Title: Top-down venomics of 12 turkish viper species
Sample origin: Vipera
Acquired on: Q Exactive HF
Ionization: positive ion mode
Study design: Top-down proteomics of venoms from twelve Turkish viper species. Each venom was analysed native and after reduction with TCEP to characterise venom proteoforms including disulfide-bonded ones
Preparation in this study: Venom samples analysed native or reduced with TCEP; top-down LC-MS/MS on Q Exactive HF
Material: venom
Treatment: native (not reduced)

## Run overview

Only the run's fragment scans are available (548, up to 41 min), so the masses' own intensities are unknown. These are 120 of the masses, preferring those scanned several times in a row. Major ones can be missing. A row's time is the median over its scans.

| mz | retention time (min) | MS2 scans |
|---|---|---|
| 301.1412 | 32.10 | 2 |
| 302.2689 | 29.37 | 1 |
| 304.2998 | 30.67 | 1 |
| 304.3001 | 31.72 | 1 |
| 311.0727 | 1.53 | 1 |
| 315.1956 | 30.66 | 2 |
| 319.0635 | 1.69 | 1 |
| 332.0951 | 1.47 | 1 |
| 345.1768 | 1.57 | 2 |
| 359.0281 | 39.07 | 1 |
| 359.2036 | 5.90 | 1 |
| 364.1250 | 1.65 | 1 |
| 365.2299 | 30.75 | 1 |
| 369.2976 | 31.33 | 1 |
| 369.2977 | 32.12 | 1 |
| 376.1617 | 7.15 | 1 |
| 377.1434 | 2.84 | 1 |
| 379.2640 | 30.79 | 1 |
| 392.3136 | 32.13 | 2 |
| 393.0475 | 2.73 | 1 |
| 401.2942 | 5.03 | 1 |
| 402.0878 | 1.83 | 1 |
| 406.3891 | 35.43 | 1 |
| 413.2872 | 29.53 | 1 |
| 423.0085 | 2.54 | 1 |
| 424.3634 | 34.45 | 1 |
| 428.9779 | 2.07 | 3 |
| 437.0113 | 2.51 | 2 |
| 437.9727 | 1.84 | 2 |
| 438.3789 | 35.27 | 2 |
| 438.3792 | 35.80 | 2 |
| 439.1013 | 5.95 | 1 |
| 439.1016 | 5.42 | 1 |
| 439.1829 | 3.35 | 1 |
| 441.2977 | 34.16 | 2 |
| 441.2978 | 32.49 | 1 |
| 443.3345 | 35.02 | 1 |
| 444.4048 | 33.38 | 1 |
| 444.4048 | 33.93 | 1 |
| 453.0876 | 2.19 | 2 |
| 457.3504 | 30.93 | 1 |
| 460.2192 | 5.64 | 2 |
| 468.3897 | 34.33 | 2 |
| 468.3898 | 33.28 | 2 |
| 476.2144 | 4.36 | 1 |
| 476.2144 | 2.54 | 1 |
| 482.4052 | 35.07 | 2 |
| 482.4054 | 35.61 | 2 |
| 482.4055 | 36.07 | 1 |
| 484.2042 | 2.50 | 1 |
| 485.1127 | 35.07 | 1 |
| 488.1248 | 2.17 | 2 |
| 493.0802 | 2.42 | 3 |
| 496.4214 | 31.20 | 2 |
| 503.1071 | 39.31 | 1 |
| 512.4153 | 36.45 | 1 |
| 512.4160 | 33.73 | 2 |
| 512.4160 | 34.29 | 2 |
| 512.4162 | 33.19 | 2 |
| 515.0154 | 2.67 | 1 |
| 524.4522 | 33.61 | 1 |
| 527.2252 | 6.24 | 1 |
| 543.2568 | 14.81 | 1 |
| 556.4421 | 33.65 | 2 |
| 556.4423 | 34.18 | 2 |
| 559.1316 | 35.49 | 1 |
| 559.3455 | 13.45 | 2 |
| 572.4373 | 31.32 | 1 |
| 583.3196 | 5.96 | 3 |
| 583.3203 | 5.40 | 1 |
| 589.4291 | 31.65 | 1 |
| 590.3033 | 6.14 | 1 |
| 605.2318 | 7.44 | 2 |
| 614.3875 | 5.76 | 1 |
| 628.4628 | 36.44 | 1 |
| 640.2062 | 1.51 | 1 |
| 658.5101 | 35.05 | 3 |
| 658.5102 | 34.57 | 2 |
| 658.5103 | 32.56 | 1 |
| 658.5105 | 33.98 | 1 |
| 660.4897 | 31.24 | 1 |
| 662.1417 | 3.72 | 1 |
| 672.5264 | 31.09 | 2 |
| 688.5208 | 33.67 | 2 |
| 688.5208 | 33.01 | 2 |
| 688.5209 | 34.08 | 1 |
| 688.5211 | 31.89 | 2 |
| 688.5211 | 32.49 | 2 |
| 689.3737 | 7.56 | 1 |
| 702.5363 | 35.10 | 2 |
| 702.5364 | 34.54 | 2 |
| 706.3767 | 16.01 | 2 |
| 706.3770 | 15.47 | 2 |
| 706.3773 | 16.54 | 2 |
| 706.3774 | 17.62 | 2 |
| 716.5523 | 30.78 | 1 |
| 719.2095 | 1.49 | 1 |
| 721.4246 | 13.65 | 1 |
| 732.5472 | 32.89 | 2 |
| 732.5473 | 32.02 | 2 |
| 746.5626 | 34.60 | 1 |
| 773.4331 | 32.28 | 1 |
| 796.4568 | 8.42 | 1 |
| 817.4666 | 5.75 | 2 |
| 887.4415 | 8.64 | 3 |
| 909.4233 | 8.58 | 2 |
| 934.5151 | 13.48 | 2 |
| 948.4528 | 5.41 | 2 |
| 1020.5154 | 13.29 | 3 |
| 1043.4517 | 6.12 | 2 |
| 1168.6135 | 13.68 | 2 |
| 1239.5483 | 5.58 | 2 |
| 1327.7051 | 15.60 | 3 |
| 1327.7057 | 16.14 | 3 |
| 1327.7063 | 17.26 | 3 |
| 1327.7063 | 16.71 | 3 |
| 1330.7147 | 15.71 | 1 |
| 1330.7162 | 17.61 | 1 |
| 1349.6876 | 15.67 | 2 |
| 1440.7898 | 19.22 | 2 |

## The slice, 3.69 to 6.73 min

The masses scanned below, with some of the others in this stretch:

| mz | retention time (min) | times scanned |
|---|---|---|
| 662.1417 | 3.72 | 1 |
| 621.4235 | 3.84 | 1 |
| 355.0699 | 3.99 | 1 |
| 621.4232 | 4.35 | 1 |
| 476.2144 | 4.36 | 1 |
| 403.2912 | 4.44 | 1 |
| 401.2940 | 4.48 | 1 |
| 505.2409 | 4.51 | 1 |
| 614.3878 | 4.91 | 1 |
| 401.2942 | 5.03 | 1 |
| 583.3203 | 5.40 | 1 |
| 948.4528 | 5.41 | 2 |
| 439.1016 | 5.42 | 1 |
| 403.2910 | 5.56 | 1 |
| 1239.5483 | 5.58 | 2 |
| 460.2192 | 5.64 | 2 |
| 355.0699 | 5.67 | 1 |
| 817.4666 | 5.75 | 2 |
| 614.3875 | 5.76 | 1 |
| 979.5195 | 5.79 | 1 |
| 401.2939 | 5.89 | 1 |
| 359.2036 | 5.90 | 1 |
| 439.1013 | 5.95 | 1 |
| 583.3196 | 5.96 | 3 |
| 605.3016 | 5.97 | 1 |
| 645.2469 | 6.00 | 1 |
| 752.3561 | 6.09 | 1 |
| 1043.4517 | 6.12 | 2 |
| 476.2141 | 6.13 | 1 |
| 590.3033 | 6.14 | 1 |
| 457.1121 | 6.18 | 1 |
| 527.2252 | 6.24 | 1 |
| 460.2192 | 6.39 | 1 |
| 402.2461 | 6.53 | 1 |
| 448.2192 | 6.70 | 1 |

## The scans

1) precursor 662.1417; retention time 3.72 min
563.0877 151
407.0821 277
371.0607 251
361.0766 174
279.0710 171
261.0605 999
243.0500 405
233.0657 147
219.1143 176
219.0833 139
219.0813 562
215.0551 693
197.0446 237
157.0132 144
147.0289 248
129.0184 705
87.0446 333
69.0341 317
Ion C22H32NO22+, likely [M+NH4]+ of C22H28O22; structure open. Estimated probability 0.80. Likely class: Carboxylic acids and derivatives.
Structure candidates for C22H28O22 [M+NH4]+, most likely first:
  0.12 O=C(O)CC(O)(CC(=O)OCC(O)C(COC(=O)CC(O)(CC(=O)O)C(=O)O)OC(=O)CC(O)(CC(=O)O)C(=O)O)C(=O)O (in silico)
  0.03 O=C(O)CC(O)(CC(=O)OCC(OC(=O)CC(O)(CC(=O)O)C(=O)O)C(CO)OC(=O)CC(O)(CC(=O)O)C(=O)O)C(=O)O (in silico)
  0.85 other
Annotated peaks:
  69.0341 C4H5O+
  87.0446 C4H7O2+
  129.0184 C5H5O4+
  147.0289 C5H7O5+
  157.0132 C6H5O5+
  197.0446 C9H9O5+
  215.0551 C9H11O6+
  219.0813 C16H11O+
  233.0657 C9H13O7+
  243.0500 C10H11O7+
  261.0605 C10H13O8+
  279.0710 C10H15O9+
  361.0766 C14H17O11+
  407.0821 C15H19O13+
  563.0877 C21H23O18+

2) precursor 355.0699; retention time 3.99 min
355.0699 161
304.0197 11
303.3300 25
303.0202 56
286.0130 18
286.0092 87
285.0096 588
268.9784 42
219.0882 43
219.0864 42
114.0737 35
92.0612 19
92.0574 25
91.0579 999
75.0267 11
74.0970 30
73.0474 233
Reads as siloxane background ion. Estimated probability 0.95.

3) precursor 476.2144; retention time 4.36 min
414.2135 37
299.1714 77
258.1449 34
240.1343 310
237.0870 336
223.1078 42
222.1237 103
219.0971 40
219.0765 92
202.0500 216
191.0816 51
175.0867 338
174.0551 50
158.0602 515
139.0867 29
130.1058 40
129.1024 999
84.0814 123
Ion C22H30N5O7+, likely [M+H]+ of C22H29N5O7; structure open. Estimated probability 0.73.
Structure candidates for C22H29N5O7 [M+H]+, most likely first:
  0.19 NCCCCC(NC(=O)C1CCC(=O)N1)C(=O)NC(CC1(O)C(=O)Nc2ccccc21)C(=O)O (in silico)
  0.81 other
Annotated peaks:
  84.0814 C5H10N+
  129.1024 C6H13N2O+
  158.0602 C10H8NO+
  174.0551 C10H8NO2+
  175.0867 C10H11N2O+
  191.0816 C10H11N2O2+
  202.0500 C11H8NO3+
  219.0765 C11H11N2O3+
  222.1237 C11H16N3O2+
  223.1078 C11H15N2O3+
  237.0870 C11H13N2O4+
  240.1343 C11H18N3O3+
  299.1714 C13H23N4O4+

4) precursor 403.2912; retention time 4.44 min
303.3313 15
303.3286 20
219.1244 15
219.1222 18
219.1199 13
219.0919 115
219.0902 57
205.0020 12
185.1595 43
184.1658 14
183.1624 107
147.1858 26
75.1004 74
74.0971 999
Formula candidates: C19H39N4O5+ 0.32. Fragments with one fitting formula: 74.0971 C4H12N+.

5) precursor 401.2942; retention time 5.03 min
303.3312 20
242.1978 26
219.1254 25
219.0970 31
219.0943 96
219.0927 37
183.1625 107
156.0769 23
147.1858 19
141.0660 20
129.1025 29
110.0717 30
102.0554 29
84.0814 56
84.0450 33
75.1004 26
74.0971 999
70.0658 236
Fragments with one fitting formula: 84.0814 C5H10N+, 74.0971 C4H12N+, 70.0658 C4H8N+.

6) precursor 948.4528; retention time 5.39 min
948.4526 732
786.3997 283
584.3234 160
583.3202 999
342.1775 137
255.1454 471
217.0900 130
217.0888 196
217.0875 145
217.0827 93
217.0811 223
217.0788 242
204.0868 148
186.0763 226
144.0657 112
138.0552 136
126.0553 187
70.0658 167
Fragments with one fitting formula: 144.0657 C6H10NO3+, 138.0552 C7H8NO2+, 126.0553 C6H8NO2+, 70.0658 C4H8N+.

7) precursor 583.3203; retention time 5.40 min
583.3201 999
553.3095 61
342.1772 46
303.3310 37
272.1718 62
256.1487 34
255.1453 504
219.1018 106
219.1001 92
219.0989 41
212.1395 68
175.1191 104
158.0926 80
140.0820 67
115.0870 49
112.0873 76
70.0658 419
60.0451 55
Ion C25H43N8O8+, likely [M+H]+ of C25H42N8O8; structure open. Estimated probability 0.98. Likely class: Polypeptides.
Annotated peaks:
  60.0451 C2H6NO+
  70.0658 C4H8N+
  112.0873 C5H10N3+
  115.0870 C5H11N2O+
  140.0820 C6H10N3O+
  158.0926 C6H12N3O2+
  175.1191 C6H15N4O2+
  212.1395 C10H18N3O2+
  219.1001 C9H11N6O+
  219.1018 C13H15O3+
  272.1718 C11H22N5O3+
  553.3095 C24H41N8O7+
  583.3201 C25H43N8O8+ precursor

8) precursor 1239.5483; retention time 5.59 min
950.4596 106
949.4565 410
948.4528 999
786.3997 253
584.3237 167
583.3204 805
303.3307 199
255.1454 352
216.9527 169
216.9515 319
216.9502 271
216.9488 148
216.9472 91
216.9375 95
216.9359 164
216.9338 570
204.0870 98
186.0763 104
Unassigned.

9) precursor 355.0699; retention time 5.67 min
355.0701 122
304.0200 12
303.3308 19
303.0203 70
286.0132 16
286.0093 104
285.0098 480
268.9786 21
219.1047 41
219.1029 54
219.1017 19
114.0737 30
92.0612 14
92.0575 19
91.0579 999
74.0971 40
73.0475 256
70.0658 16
Reads as siloxane background ion. Estimated probability 0.95.

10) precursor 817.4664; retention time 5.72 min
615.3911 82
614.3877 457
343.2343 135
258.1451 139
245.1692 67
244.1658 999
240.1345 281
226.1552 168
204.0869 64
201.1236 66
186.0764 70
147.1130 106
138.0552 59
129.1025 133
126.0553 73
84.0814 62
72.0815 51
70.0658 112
Mass differences fit C8H13NO5 to 614.3877. Fragments with one fitting formula: 147.1130 C6H15N2O2+, 138.0552 C7H8NO2+, 129.1025 C6H13N2O+, 126.0553 C6H8NO2+, 84.0814 C5H10N+, 72.0815 C4H10N+, 70.0658 C4H8N+.

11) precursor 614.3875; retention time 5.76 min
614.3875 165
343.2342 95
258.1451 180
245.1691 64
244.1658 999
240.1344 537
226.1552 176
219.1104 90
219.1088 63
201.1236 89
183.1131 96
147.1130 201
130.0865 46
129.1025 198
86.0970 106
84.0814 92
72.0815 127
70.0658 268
Ion C28H52N7O8+, likely [M+H]+ of C28H51N7O8; structure open. Estimated probability 0.99. Likely class: Polypeptides.
Annotated peaks:
  70.0658 C4H8N+
  72.0815 C4H10N+
  84.0814 C5H10N+
  86.0970 C5H12N+
  129.1025 C6H13N2O+
  130.0865 C6H12NO2+
  147.1130 C6H15N2O2+
  183.1131 C9H15N2O2+
  201.1236 C9H17N2O3+
  219.1088 C7H15N4O4+
  219.1104 C7H15N4O4+
  226.1552 C11H20N3O2+
  240.1344 C11H18N3O3+
  244.1658 C11H22N3O3+
  258.1451 C11H20N3O4+
  614.3875 C28H52N7O8+ precursor

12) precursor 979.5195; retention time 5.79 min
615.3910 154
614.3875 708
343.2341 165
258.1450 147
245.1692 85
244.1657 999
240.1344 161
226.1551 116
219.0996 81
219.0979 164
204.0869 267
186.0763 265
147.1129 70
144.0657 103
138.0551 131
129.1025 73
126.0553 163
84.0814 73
Fragments with one fitting formula: 147.1129 C6H15N2O2+, 144.0657 C6H10NO3+, 138.0551 C7H8NO2+, 129.1025 C6H13N2O+, 126.0553 C6H8NO2+, 84.0814 C5H10N+.

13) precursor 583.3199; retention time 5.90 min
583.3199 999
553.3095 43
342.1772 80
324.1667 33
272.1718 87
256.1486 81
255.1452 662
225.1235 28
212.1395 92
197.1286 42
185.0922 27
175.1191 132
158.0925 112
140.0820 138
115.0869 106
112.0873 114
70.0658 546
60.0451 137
Ion C25H43N8O8+, likely [M+H]+ of C25H42N8O8; structure open. Estimated probability 1.00. Likely class: Polypeptides.
Annotated peaks:
  60.0451 C2H6NO+
  70.0658 C4H8N+
  112.0873 C5H10N3+
  115.0869 C5H11N2O+
  140.0820 C6H10N3O+
  158.0925 C6H12N3O2+
  175.1191 C6H15N4O2+
  185.0922 C8H13N2O3+
  197.1286 C10H17N2O2+
  212.1395 C10H18N3O2+
  225.1235 C11H17N2O3+
  272.1718 C11H22N5O3+
  553.3095 C24H41N8O7+
  583.3199 C25H43N8O8+ precursor

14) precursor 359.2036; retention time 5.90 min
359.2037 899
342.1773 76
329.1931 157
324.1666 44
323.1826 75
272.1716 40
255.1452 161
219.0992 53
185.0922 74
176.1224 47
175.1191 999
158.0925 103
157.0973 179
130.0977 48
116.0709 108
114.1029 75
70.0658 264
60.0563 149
[M+H]+ of C14H26N6O5; a weak lead is Ser-Pro-Arg, NC(N)=NCCCC(NC(=O)C1CCCN1C(=O)C(N)CO)C(=O)O or something close to it. Estimated probability 0.52. Likely class: Polypeptides.
Structure candidates for C14H26N6O5 [M+H]+, most likely first:
  0.36 Ser-Pro-Arg, NC(N)=NCCCC(NC(=O)C1CCCN1C(=O)C(N)CO)C(=O)O
  0.64 other
Annotated peaks:
  70.0658 C4H8N+
  114.1029 C5H12N3+
  116.0709 C5H10NO2+
  130.0977 C5H12N3O+
  157.0973 C7H13N2O2+
  158.0925 C6H12N3O2+
  175.1191 C6H15N4O2+
  185.0922 C8H13N2O3+
  219.0992 C8H15N2O5+
  255.1452 C11H19N4O3+
  323.1826 C14H23N6O3+
  324.1666 C14H22N5O4+
  329.1931 C13H25N6O4+
  342.1773 C14H24N5O5+
  359.2037 C14H27N6O5+ precursor

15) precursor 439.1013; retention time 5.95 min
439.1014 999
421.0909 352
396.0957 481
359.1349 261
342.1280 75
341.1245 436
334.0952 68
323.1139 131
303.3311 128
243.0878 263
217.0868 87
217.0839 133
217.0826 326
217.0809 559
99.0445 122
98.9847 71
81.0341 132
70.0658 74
Ion C17H20N4O8P+, likely [M+H]+ of C17H19N4O8P; structure open. Estimated probability 0.90.
Structure candidates, most likely first:
  0.21 Cc1cc2nc3c(O)nc(=O)nc-3n(CC(O)C(O)C3COP(=O)(O)O3)c2cc1C as [M+H]+
  0.08 flavin mononucleotide, Cc1cc2nc3c(O)nc(=O)nc-3n(CC(O)C(O)C(O)COP(=O)(O)O)c2cc1C as [M+H-H2O]+
  0.71 other
Annotated peaks:
  70.0658 C4H8N+
  81.0341 C5H5O+
  98.9847 H4O4P+
  99.0445 C5H7O2+
  217.0826 C8H13N2O5+
  217.0868 C13H13O3+
  334.0952 C15H17N3O4P+
  341.1245 C17H17N4O4+
  359.1349 C17H19N4O5+
  396.0957 C16H19N3O7P+
  421.0909 C17H18N4O7P+
  439.1014 C17H20N4O8P+ precursor

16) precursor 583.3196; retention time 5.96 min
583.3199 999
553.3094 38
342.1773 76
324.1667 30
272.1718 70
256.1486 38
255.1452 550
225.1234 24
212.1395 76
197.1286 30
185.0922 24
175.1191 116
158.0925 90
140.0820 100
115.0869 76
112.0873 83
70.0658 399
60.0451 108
Ion C25H43N8O8+, likely [M+H]+ of C25H42N8O8; structure open. Estimated probability 1.00. Likely class: Polypeptides.
Annotated peaks:
  60.0451 C2H6NO+
  70.0658 C4H8N+
  112.0873 C5H10N3+
  115.0869 C5H11N2O+
  140.0820 C6H10N3O+
  158.0925 C6H12N3O2+
  175.1191 C6H15N4O2+
  185.0922 C8H13N2O3+
  197.1286 C10H17N2O2+
  212.1395 C10H18N3O2+
  225.1234 C11H17N2O3+
  272.1718 C11H22N5O3+
  553.3094 C24H41N8O7+
  583.3199 C25H43N8O8+ precursor

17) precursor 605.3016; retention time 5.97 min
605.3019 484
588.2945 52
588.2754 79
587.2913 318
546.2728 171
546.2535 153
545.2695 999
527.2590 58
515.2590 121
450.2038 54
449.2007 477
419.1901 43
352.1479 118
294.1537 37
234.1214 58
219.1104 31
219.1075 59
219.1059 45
Elutes with scan 13, and together they fit one molecule, C25H42N8O8, as [M+H]+ there and [M+Na]+ here. That would make the ion C25H42N8NaO8+.
Annotated peaks:
  545.2695 C24H38N6NaO7+
  587.2913 C25H40N8NaO7+
  588.2754 C25H39N7NaO8+
  605.3019 C25H42N8NaO8+ precursor

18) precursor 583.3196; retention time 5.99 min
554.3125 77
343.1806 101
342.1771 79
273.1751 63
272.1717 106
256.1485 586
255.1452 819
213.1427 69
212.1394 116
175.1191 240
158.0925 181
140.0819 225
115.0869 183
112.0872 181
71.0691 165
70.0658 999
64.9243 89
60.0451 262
Ion C25H43N8O8+, likely [M+H]+ of C25H42N8O8; structure open. Estimated probability 0.98. Likely class: Polypeptides.
Annotated peaks:
  60.0451 C2H6NO+
  70.0658 C4H8N+
  112.0872 C5H10N3+
  115.0869 C5H11N2O+
  140.0819 C6H10N3O+
  158.0925 C6H12N3O2+
  175.1191 C6H15N4O2+
  212.1394 C10H18N3O2+

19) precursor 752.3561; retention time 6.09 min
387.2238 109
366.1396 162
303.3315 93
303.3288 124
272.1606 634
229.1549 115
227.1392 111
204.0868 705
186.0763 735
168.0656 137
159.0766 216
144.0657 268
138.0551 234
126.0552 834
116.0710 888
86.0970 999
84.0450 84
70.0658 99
Formula candidates: C31H54N5O16+ 0.09. Fragments with one fitting formula: 159.0766 C6H11N2O3+, 144.0657 C6H10NO3+, 138.0551 C7H8NO2+, 126.0552 C6H8NO2+, 116.0710 C5H10NO2+, 86.0970 C5H12N+, 84.0450 C4H6NO+, 70.0658 C4H8N+.

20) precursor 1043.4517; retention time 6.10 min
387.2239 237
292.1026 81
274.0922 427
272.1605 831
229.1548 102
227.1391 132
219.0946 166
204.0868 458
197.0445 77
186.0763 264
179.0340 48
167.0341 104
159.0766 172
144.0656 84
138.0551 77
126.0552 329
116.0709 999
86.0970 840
Fragments with one fitting formula: 159.0766 C6H11N2O3+, 144.0656 C6H10NO3+, 138.0551 C7H8NO2+, 126.0552 C6H8NO2+, 116.0709 C5H10NO2+, 86.0970 C5H12N+.

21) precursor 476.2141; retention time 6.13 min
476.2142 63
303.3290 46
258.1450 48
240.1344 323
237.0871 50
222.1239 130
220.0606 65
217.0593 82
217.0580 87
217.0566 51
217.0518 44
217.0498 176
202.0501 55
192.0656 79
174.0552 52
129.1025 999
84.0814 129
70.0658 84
Ion formula probably C22H30N5O7+. Estimated probability 0.71.
Annotated peaks:
  70.0658 C4H8N+
  84.0814 C5H10N+
  129.1025 C6H13N2O+
  174.0552 C10H8NO2+
  192.0656 C10H10NO3+
  202.0501 C11H8NO3+
  217.0498 C12H9O4+
  217.0566 C6H9N4O5+
  217.0580 C6H9N4O5+
  220.0606 C11H10NO4+
  222.1239 C11H16N3O2+
  237.0871 C11H13N2O4+
  240.1344 C11H18N3O3+
  258.1450 C11H20N3O4+
  476.2142 C22H30N5O7+ precursor

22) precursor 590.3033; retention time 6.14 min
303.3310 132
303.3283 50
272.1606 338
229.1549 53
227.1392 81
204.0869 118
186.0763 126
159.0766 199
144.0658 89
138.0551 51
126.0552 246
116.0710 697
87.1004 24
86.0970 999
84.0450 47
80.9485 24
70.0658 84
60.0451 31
Formula candidates: C25H44N5O11+ 0.09. Fragments with one fitting formula: 159.0766 C6H11N2O3+, 144.0658 C6H10NO3+, 138.0551 C7H8NO2+, 126.0552 C6H8NO2+, 116.0710 C5H10NO2+, 86.0970 C5H12N+, 70.0658 C4H8N+.

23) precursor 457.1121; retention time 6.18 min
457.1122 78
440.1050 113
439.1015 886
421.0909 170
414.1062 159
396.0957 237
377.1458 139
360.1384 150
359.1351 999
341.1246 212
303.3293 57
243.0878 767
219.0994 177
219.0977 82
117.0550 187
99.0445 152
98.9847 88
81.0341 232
[M+H]+, C17H21N4O9P, Cc1cc2nc3c(=O)[nH]c(=O)nc-3n(CC(O)C(O)C(O)COP(=O)(O)O)c2cc1C, flavin mononucleotide [level 2]. Belongs to Flavin nucleotides.
Annotated peaks:
  81.0341 C5H5O+
  98.9847 H4O4P+
  99.0445 C5H7O2+
  117.0550 C5H9O3+
  359.1351 C17H19N4O5+
  377.1458 C17H21N4O6+
  396.0957 C16H19N3O7P+
  414.1062 C16H21N3O8P+
  421.0909 C17H18N4O7P+
  439.1015 C17H20N4O8P+
  457.1122 C17H22N4O9P+ precursor

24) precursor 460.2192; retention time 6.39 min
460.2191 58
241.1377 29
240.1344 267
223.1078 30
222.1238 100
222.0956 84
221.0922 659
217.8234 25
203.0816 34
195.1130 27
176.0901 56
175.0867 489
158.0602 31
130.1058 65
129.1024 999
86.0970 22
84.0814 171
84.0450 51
Ion formula C22H30N5O6+; adduct and structure open. Estimated probability 0.92.
Annotated peaks:
  84.0450 C4H6NO+
  84.0814 C5H10N+
  129.1024 C6H13N2O+
  175.0867 C10H11N2O+
  221.0922 C11H13N2O3+
  222.1238 C11H16N3O2+
  240.1344 C11H18N3O3+
  460.2191 C22H30N5O6+ precursor

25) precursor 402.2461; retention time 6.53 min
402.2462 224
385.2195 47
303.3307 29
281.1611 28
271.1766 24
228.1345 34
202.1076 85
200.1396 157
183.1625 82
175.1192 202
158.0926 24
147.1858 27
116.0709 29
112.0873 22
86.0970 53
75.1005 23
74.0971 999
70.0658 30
Ion C16H32N7O5+, likely [M+H]+ of C16H31N7O5; structure open. Estimated probability 0.98. Likely class: Polypeptides.
Annotated peaks:
  74.0971 C4H12N+
  86.0970 C5H12N+
  175.1192 C6H15N4O2+
  200.1396 C9H18N3O2+
  202.1076 C9H16NO4+
  385.2195 C16H29N6O5+
  402.2462 C16H32N7O5+ precursor

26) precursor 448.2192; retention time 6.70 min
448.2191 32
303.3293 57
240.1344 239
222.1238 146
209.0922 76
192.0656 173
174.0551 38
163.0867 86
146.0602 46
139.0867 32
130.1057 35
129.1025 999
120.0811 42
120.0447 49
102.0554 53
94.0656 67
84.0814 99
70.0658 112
Ion C21H30N5O6+, likely [M+H]+ of C21H29N5O6; structure open. Estimated probability 0.94.
Structure candidates for C21H29N5O6 [M+H]+, most likely first:
  0.16 NCCCCC(NC(=O)C1CCC(=O)N1)C(=O)NC(CC(=O)c1ccccc1N)C(=O)O (in silico)
  0.84 other
Annotated peaks:
  70.0658 C4H8N+
  84.0814 C5H10N+
  94.0656 C6H8N+
  102.0554 C4H8NO2+
  120.0447 C7H6NO+
  120.0811 C8H10N+
  129.1025 C6H13N2O+
  146.0602 C9H8NO+
  163.0867 C9H11N2O+
  192.0656 C10H10NO3+
  209.0922 C10H13N2O3+
  222.1238 C11H16N3O2+
  240.1344 C11H18N3O3+
  448.2191 C21H30N5O6+ precursor

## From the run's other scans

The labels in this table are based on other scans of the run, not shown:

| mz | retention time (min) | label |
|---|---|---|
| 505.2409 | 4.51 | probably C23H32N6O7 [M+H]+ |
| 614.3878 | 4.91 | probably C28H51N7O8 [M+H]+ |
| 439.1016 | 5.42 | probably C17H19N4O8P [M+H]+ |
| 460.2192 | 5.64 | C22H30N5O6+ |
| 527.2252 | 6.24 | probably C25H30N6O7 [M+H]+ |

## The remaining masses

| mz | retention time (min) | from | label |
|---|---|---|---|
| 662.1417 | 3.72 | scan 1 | probably C22H28O22 [M+NH4]+ |
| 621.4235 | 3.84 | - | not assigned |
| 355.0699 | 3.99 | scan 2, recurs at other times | probably a siloxane background ion (perhaps background, or a peak's tail) |
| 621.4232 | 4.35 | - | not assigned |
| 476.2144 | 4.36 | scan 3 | probably C22H29N5O7 [M+H]+ |
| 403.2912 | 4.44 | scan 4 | not assigned |
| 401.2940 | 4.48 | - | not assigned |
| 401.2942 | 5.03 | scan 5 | not assigned |
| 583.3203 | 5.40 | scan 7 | probably C25H42N8O8 [M+H]+ |
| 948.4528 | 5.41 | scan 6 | not assigned |
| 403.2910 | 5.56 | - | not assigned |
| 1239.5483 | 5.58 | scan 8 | not assigned |
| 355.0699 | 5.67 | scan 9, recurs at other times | probably a siloxane background ion (perhaps background, or a peak's tail) |
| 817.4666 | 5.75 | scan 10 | not assigned |
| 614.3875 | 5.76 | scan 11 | probably C28H51N7O8 [M+H]+ |
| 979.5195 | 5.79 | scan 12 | not assigned |
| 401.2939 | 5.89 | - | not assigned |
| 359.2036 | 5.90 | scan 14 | tentatively Ser-Pro-Arg or an isomer, C14H26N6O5 [M+H]+ |
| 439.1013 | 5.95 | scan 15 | probably C17H19N4O8P [M+H]+ |
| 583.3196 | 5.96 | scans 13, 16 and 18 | probably C25H42N8O8 [M+H]+ |
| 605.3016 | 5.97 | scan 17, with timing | probably [M+Na]+ of the molecule that gives 583.3196 (C25H42N8O8) |
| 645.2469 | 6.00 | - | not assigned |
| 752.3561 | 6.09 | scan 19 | not assigned |
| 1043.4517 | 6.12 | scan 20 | not assigned |
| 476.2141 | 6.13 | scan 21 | tentatively C22H30N5O7+ |
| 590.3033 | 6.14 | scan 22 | not assigned |
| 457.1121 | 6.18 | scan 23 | putatively flavin mononucleotide, C17H21N4O9P [M+H]+ |
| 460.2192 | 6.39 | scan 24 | C22H30N5O6+ |
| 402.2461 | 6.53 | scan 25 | probably C16H31N7O5 [M+H]+ |
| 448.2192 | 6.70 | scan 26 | probably C21H29N5O6 [M+H]+ |

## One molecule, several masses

- At 5.96 min, 2 masses probably come from one molecule, C25H42N8O8: 583.3196 [M+H]+ and 605.3016 [M+Na]+.